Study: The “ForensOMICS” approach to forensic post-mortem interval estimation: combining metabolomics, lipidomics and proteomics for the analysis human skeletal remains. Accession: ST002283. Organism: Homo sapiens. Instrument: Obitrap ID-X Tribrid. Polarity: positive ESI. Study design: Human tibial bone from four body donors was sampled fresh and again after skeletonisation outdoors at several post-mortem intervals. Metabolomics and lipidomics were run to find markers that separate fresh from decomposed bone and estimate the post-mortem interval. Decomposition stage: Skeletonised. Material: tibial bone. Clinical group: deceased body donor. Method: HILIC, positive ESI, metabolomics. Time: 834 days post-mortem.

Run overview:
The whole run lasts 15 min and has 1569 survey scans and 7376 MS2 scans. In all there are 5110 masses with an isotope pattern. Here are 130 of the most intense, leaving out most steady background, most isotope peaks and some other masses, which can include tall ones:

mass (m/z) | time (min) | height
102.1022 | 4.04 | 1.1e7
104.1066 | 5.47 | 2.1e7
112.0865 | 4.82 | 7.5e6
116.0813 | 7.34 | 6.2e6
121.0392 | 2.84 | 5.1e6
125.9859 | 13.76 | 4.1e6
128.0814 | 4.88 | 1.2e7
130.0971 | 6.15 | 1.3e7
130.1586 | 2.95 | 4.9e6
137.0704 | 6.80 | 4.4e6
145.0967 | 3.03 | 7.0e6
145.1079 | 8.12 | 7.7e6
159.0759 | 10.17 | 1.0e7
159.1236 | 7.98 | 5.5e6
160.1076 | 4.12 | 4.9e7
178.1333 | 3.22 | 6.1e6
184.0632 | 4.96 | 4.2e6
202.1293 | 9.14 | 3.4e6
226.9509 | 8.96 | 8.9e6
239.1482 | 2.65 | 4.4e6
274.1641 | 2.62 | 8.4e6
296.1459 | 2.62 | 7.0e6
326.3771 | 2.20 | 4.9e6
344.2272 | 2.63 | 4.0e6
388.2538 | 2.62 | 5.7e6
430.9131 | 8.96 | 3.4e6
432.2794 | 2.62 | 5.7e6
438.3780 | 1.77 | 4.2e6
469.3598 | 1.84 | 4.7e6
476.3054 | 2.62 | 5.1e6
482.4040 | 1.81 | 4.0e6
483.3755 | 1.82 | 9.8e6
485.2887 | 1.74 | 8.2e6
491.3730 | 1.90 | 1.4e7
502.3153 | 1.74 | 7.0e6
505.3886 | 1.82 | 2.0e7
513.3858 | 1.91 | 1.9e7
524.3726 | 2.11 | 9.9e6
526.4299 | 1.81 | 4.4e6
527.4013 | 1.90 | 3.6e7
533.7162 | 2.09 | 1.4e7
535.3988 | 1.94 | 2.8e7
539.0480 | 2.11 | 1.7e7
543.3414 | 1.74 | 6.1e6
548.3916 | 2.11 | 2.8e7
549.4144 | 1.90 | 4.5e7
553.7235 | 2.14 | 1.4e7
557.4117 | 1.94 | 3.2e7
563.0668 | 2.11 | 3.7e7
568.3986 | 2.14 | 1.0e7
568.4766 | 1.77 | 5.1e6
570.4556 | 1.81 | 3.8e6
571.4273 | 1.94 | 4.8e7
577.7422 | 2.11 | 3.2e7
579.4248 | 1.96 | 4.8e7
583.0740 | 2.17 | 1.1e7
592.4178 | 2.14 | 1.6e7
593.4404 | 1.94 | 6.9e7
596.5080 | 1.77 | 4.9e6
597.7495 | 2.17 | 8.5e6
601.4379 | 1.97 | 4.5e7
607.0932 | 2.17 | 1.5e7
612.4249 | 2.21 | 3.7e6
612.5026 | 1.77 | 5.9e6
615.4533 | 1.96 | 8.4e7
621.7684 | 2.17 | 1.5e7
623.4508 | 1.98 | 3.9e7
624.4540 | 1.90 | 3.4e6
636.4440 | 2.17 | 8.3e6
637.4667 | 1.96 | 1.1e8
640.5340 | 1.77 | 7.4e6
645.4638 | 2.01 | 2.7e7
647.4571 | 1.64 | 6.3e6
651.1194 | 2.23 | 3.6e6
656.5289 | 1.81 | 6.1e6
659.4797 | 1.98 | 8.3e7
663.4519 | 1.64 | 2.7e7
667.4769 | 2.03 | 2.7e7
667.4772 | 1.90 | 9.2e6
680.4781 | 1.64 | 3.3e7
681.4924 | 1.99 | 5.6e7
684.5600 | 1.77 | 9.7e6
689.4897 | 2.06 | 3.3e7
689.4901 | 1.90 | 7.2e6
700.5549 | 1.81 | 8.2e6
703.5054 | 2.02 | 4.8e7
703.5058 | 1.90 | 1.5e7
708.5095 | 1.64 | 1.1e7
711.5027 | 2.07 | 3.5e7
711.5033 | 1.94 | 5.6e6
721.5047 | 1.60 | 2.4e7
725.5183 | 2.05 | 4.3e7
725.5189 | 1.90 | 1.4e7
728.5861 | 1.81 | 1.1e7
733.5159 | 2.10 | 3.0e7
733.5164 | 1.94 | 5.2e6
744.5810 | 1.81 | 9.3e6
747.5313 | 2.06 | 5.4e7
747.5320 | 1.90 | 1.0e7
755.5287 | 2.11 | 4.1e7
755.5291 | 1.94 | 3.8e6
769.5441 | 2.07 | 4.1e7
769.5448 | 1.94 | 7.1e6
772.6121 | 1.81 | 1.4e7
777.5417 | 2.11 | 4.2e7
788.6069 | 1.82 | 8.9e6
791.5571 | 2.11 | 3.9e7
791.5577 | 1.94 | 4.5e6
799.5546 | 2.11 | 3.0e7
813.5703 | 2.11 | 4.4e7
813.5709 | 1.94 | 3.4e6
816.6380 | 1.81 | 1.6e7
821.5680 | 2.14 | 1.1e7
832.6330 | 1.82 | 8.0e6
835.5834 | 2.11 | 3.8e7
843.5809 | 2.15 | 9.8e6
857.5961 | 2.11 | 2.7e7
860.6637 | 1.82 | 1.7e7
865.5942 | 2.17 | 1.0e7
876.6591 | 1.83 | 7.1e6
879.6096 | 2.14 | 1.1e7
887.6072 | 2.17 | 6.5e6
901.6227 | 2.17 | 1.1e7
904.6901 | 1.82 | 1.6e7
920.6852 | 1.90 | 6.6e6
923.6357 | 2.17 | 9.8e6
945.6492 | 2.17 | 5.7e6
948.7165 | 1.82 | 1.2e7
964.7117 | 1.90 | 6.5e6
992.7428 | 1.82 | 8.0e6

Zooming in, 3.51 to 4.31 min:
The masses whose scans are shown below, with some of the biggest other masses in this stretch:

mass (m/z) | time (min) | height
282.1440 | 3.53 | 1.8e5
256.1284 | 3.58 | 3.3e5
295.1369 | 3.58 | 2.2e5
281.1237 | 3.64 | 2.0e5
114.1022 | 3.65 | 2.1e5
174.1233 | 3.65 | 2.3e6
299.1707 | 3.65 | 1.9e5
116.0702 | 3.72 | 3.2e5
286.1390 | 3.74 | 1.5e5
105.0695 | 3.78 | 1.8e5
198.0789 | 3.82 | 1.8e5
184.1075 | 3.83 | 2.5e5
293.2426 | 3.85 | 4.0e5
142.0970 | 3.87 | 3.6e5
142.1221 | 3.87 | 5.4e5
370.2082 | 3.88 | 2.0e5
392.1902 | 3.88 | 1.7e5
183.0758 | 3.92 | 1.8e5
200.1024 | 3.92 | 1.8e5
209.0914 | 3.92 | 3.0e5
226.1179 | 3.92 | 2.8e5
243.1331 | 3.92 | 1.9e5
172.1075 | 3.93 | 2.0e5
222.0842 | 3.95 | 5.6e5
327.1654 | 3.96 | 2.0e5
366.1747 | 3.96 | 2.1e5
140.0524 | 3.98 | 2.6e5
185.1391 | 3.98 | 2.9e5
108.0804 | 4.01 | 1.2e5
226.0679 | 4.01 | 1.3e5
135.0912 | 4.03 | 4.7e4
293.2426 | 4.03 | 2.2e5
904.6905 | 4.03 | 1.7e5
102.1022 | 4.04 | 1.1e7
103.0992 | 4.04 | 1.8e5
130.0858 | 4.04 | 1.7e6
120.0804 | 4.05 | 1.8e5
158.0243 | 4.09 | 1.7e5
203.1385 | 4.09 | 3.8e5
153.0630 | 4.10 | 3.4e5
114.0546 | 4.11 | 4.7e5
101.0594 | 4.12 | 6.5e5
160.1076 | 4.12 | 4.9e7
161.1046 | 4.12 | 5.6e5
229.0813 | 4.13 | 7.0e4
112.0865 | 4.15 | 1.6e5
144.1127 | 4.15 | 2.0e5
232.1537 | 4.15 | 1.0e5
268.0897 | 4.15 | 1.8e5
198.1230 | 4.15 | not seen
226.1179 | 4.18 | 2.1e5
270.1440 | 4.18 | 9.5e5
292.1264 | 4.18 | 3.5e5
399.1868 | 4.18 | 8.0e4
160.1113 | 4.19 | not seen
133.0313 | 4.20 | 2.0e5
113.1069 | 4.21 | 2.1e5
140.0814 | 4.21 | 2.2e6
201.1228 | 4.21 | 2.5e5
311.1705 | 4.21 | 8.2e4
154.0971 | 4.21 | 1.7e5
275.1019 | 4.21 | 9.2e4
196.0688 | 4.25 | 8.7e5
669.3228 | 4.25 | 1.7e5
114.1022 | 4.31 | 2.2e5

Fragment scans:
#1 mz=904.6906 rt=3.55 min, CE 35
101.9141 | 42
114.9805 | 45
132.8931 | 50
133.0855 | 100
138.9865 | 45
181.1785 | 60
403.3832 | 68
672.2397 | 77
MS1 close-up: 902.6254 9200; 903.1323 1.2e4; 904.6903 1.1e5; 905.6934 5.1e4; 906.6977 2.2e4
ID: Best ion formula, uncertain: C46H98NO15+. This scan alone may not settle the call. Much of the strong signal is not assigned to this ion.

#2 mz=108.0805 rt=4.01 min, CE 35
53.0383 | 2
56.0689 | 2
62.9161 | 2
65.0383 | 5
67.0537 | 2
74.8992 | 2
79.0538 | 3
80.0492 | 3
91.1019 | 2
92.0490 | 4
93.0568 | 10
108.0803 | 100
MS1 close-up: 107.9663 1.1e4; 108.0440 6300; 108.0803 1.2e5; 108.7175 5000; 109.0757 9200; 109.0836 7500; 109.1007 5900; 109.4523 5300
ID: C7H10N+; most likely C7H9N as [M+H]+. No structure assigned. (p = 0.94). Class: Pyridines and derivatives.
Peak assignments:
53.0383 = C4H5+ (loss of C3H5N)
65.0383 = C5H5+ (loss of C2H5N)
67.0537 = C5H7+ (loss of C2H3N)
79.0538 = C6H7+ (loss of CH3N)
80.0492 = C5H6N+ (loss of C2H4)
92.0490 = C6H6N+ (loss of CH4)
93.0568 = C6H7N+•
108.0803 = precursor

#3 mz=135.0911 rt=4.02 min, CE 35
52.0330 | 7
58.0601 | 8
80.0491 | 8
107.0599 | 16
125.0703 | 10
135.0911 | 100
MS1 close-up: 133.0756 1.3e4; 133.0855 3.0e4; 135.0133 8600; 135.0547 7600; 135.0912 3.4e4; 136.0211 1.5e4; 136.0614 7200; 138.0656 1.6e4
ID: C8H11N2+; most likely C8H10N2 as [M+H]+. No structure assigned.

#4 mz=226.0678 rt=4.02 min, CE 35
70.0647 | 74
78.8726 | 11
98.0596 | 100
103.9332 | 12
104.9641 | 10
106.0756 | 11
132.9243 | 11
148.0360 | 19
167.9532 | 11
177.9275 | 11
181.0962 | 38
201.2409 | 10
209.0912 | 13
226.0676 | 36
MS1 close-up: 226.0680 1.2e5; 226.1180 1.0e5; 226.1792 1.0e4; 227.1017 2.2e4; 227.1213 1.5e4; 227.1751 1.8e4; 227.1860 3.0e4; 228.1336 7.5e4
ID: Unknown.

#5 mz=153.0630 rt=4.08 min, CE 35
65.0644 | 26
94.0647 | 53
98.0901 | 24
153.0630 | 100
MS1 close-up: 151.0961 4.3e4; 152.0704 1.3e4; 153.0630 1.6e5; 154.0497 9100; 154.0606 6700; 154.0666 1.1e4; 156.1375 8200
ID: Composition C5H10N2NaO2+; not identified further. This ion alone may not settle the call.

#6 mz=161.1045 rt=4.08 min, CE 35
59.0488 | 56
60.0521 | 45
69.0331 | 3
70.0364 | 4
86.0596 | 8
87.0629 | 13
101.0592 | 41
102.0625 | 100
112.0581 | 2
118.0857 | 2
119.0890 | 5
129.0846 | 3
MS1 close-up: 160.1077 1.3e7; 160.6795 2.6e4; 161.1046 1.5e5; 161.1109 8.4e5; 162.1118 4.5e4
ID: Unknown. The spectrum may be mixed.

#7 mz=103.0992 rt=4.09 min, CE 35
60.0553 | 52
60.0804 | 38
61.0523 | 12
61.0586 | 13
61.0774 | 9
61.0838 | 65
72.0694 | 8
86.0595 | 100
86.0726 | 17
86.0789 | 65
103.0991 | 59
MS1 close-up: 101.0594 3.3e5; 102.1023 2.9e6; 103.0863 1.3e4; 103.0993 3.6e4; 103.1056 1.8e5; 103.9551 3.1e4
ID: No annotation. The spectrum may be mixed.

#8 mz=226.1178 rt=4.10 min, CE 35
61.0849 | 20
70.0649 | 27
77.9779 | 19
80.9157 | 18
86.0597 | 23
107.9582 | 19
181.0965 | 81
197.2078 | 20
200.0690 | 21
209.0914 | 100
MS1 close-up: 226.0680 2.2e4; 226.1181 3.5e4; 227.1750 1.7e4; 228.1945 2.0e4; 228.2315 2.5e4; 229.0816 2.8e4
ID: C10H16N3O3+; most likely C10H15N3O3 as [M+H]+. No structure assigned. (p = 0.70). Class: Carboxylic acids and derivatives.
Peak assignments:
70.0649 = C4H8N+
86.0597 = C4H8NO+
181.0965 = C9H13N2O2+ (loss of CH3NO)
209.0914 = C10H13N2O3+ (loss of NH3)

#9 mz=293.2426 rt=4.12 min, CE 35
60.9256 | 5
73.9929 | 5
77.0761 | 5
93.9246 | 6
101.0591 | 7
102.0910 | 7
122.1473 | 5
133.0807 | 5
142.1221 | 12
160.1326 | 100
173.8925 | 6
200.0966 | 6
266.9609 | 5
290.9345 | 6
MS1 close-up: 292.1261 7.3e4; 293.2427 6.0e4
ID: [M+H]+ of C14H32N2O4, probably Edetol, CC(O)CN(CCN(CC(C)O)CC(C)O)CC(C)O. (p = 0.71). Class: Organonitrogen compounds. This scan alone may not settle the call.
Possible structures for C14H32N2O4 [M+H]+ (probability):
Edetol, CC(O)CN(CCN(CC(C)O)CC(C)O)CC(C)O: 71%
OCCCN(CCCO)CCN(CCCO)CCCO: 16%
none of these: 13%
Peak assignments:
101.0591 = C5H9O2+
102.0910 = C5H12NO+
142.1221 = C8H16NO+
160.1326 = C8H18NO2+ (*CCN(CC(C)O)CC(C)O)

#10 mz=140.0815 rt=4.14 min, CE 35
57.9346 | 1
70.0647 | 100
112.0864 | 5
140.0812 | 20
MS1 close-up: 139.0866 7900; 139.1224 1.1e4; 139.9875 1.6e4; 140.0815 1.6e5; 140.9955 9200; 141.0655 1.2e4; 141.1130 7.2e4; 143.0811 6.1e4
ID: C6H10N3O+; most likely C6H9N3O as [M+H]+. No structure assigned. (p = 0.71).
Peak assignments:
70.0647 = C4H8N+ (loss of C2H2N2O)
112.0864 = C5H10N3+ (loss of CO)
140.0812 = precursor

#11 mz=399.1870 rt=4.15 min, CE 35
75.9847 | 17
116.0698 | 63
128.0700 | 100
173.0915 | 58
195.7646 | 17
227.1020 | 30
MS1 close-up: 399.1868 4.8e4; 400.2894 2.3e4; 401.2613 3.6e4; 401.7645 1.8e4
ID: C17H27N4O7+; most likely C17H26N4O7 as [M+H]+. No structure assigned. (p = 0.81). Class: Polypeptides.
Peak assignments:
116.0698 = C5H10NO2+
128.0700 = C6H10NO2+
173.0915 = C7H13N2O3+
227.1020 = C10H15N2O4+

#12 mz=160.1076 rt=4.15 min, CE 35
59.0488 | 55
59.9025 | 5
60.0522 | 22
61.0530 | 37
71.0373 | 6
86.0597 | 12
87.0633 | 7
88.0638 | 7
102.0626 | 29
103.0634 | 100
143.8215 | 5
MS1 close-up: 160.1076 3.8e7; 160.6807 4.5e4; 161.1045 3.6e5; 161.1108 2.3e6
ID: C6H14N3O2+; most likely C6H13N3O2 as [M+H]+. No structure assigned.

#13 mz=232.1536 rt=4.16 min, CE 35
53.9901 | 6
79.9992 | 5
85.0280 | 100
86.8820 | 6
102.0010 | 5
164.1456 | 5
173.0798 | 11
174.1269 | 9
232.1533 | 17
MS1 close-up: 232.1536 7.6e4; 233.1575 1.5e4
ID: Best ion formula, uncertain: C11H22NO4+. (p = 0.88).
Peak assignments:
85.0280 = C4H5O2+
173.0798 = C8H13O4+ (loss of C3H9N)
232.1533 = precursor

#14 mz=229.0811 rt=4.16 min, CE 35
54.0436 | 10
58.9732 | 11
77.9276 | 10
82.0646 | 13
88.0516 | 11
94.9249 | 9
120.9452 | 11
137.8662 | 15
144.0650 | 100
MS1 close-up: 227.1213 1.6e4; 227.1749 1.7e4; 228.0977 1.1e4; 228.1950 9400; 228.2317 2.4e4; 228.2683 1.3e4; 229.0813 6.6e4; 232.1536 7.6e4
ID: Best ion formula, uncertain: C9H13N2O5+. (p = 0.52).
Peak assignments:
82.0646 = C5H8N+
144.0650 = C6H10NO3+ (loss of C3H3NO2)

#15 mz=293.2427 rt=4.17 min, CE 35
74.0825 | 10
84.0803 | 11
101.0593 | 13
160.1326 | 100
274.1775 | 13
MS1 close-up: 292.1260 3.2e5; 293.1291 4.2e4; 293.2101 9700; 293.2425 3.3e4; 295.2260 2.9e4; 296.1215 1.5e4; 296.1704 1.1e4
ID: Likely Edetol, CC(O)CN(CCN(CC(C)O)CC(C)O)CC(C)O or a close isomer (C14H32N2O4, [M+H]+). (p = 0.78) The spectrum may be mixed.
Possible structures for C14H32N2O4 [M+H]+ (probability):
Edetol, CC(O)CN(CCN(CC(C)O)CC(C)O)CC(C)O: 30%
OCCCN(CCCO)CCN(CCCO)CCCO: 10%
none of these: 60%
Peak assignments:
84.0803 = C5H10N+
101.0593 = C5H9O2+
160.1326 = C8H18NO2+

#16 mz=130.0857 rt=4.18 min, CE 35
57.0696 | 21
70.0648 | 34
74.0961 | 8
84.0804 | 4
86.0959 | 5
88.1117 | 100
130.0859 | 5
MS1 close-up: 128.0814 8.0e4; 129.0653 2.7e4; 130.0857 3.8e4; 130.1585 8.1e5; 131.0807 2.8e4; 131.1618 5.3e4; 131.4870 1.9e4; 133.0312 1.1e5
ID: C6H12NO2+; most likely C6H11NO2 as [M+H]+. No structure assigned. The spectrum may be mixed.

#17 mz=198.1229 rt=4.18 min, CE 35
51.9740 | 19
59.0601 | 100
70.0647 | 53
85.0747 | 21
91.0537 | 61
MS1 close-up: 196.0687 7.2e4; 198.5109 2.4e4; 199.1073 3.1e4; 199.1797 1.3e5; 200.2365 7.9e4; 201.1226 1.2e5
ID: Best ion formula, uncertain: C9H16N3O2+. (p = 0.89).
Peak assignments:
59.0601 = C2H7N2+
70.0647 = C4H8N+
85.0747 = C4H9N2+
91.0537 = C7H7+

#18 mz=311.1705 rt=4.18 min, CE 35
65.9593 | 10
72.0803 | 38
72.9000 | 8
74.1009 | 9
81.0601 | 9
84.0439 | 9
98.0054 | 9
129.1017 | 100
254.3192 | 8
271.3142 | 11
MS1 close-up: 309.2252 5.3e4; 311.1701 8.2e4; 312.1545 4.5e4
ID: Best ion formula, uncertain: C14H23N4O4+. (p = 0.55).
Peak assignments:
72.0803 = C4H10N+
84.0439 = C4H6NO+
129.1017 = C6H13N2O+

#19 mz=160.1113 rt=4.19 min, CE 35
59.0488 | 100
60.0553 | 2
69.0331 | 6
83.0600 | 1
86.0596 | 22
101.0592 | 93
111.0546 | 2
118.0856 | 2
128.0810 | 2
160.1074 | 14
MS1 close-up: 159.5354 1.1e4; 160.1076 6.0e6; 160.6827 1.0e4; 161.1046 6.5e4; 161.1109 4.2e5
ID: No annotation.

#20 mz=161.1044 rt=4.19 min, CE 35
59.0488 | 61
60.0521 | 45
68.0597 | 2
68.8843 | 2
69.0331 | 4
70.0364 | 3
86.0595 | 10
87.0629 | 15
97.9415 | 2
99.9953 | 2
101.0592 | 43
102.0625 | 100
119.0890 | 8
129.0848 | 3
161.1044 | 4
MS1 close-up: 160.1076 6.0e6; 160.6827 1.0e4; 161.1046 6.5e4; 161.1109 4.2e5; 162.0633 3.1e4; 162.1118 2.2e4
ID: No confident match or formula. The spectrum may be mixed.

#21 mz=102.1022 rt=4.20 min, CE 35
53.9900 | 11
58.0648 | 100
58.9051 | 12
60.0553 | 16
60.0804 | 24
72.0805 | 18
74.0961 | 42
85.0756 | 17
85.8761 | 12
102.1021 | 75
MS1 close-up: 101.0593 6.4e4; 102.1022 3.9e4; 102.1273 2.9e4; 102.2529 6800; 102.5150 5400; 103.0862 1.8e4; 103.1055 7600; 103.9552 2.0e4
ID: Not annotated. The spectrum may be mixed.

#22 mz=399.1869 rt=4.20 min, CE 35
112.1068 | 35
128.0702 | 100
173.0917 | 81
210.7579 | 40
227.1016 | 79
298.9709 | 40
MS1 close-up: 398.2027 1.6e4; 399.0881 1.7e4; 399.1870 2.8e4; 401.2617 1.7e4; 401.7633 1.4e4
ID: C17H27N4O7+; most likely C17H26N4O7 as [M+H]+. No structure assigned. (p = 0.77). Class: Polypeptides. This scan alone may not settle the call.
Peak assignments:
128.0702 = C6H10NO2+
173.0917 = C7H13N2O3+
227.1016 = C10H15N2O4+

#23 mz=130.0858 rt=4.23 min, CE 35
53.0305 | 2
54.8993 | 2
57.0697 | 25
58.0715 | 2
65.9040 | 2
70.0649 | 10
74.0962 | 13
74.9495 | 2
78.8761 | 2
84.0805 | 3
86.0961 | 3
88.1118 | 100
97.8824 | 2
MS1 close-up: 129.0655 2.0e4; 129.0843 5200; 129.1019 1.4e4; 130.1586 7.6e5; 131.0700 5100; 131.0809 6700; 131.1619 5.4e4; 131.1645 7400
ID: Composition C6H12NO2+; not identified further. The spectrum may be mixed.

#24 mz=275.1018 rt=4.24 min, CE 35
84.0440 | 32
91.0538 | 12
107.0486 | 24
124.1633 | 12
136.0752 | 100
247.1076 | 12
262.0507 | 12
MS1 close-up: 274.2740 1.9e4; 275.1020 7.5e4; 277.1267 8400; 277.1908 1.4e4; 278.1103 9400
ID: Best ion formula, uncertain: C14H15N2O4+. (p = 0.81).
Peak assignments:
84.0440 = C4H6NO+
91.0538 = C7H7+
107.0486 = C7H7O+
136.0752 = C8H10NO+
247.1076 = C13H15N2O3+ (loss of CO)

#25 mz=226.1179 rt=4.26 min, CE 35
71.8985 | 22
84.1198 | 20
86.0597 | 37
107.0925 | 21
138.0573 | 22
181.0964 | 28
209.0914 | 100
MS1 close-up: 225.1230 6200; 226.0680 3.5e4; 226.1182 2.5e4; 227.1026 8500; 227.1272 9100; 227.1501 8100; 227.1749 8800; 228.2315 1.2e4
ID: C10H16N3O3+; most likely C10H15N3O3 as [M+H]+. No structure assigned. (p = 0.71) Class: Carboxylic acids and derivatives. The spectrum may be mixed.
Peak assignments:
86.0597 = C4H8NO+
181.0964 = C9H13N2O2+ (loss of CH3NO)
209.0914 = C10H13N2O3+ (loss of NH3)

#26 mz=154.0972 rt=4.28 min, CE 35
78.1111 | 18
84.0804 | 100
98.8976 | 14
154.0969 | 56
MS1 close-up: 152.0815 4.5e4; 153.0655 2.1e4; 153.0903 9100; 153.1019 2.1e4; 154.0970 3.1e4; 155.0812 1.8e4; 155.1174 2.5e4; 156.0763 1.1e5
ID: C7H12N3O+; most likely C7H11N3O as [M+H]+. No structure assigned. (p = 0.86).
Peak assignments:
84.0804 = C5H10N+ (loss of C2H2N2O)
154.0969 = precursor

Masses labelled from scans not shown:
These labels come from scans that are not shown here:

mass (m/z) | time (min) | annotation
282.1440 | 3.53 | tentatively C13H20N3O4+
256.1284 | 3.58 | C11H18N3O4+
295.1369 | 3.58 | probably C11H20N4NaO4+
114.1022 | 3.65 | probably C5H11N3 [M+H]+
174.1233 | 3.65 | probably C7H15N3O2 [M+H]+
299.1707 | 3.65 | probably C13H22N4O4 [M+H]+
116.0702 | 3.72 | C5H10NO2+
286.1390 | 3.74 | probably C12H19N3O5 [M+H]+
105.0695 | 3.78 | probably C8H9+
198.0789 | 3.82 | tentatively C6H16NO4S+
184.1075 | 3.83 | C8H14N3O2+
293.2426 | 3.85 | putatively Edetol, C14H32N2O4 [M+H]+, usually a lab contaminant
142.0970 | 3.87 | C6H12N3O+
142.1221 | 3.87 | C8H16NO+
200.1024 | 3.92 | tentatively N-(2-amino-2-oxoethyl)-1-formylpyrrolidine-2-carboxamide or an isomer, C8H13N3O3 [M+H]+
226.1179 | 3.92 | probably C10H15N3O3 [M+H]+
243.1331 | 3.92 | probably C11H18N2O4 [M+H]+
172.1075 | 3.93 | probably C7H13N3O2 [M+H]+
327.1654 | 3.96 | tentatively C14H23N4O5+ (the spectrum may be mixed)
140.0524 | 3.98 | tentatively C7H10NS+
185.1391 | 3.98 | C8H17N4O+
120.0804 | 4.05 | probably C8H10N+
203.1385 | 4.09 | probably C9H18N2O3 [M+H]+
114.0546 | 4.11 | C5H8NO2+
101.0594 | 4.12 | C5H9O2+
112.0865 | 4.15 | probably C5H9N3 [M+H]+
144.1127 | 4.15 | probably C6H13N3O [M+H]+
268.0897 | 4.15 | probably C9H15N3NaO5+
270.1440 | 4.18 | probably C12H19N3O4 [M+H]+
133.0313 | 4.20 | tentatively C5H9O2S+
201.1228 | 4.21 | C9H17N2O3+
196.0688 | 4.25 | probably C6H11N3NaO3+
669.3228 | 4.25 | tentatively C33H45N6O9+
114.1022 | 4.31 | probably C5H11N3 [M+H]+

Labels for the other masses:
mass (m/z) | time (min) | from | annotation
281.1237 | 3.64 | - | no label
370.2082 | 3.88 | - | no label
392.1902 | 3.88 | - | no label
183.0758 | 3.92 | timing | probably [M+H-NH3]+ of the molecule that gives 200.1024 (C8H13N3O3)
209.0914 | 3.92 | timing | probably [M+H-NH3]+ of the molecule that gives 226.1179 (C10H15N3O3)
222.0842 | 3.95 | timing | probably [M+Na]+ of the molecule that gives 200.1024 (C8H13N3O3)
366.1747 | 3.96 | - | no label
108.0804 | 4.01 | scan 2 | probably C7H9N [M+H]+
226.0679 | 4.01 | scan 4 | no label
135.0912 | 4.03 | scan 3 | probably C8H10N2 [M+H]+
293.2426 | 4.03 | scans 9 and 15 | likely Edetol, C14H32N2O4 [M+H]+, usually a lab contaminant
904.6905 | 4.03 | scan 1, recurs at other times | tentatively C46H98NO15+ (the spectrum may be mixed) (perhaps background, or a peak's tail)
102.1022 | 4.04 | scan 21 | no label
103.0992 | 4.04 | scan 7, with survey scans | probably an isotope peak of 102.1022
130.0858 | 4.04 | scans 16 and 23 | probably C6H11NO2 [M+H]+ (the spectrum may be mixed)
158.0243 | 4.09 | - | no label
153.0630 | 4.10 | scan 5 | probably C5H10N2NaO2+
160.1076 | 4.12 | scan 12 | probably C6H13N3O2 [M+H]+
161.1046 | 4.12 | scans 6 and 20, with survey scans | probably an isotope peak of 160.1076
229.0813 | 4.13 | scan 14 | tentatively C9H13N2O5+
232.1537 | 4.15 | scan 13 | tentatively C11H22NO4+
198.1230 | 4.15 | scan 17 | tentatively C9H16N3O2+ (not in the survey scan, so doubtful)
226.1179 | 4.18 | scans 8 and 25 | probably C10H15N3O3 [M+H]+
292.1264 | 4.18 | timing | probably [M+Na]+ of the molecule that gives 270.1440 (C12H19N3O4)
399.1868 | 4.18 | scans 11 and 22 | probably C17H26N4O7 [M+H]+
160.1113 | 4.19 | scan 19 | no label
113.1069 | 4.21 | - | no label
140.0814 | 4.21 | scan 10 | probably C6H9N3O [M+H]+
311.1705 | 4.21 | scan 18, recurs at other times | tentatively C14H23N4O4+ (perhaps background, or a peak's tail)
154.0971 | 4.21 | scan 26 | probably C7H11N3O [M+H]+
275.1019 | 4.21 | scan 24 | tentatively C14H15N2O4+

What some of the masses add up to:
- At 3.92 min, 3 masses probably come from one molecule, tentatively N-(2-amino-2-oxoethyl)-1-formylpyrrolidine-2-carboxamide or an isomer (C8H13N3O3): 200.1024 [M+H]+, 222.0842 [M+Na]+ and 183.0758 [M+H-NH3]+.
- At 3.92 min, 2 masses probably come from one molecule, C10H15N3O3: 226.1179 [M+H]+ and 209.0914 [M+H-NH3]+.
- At 4.18 min, 2 masses probably come from one molecule, C12H19N3O4: 270.1440 [M+H]+ and 292.1264 [M+Na]+.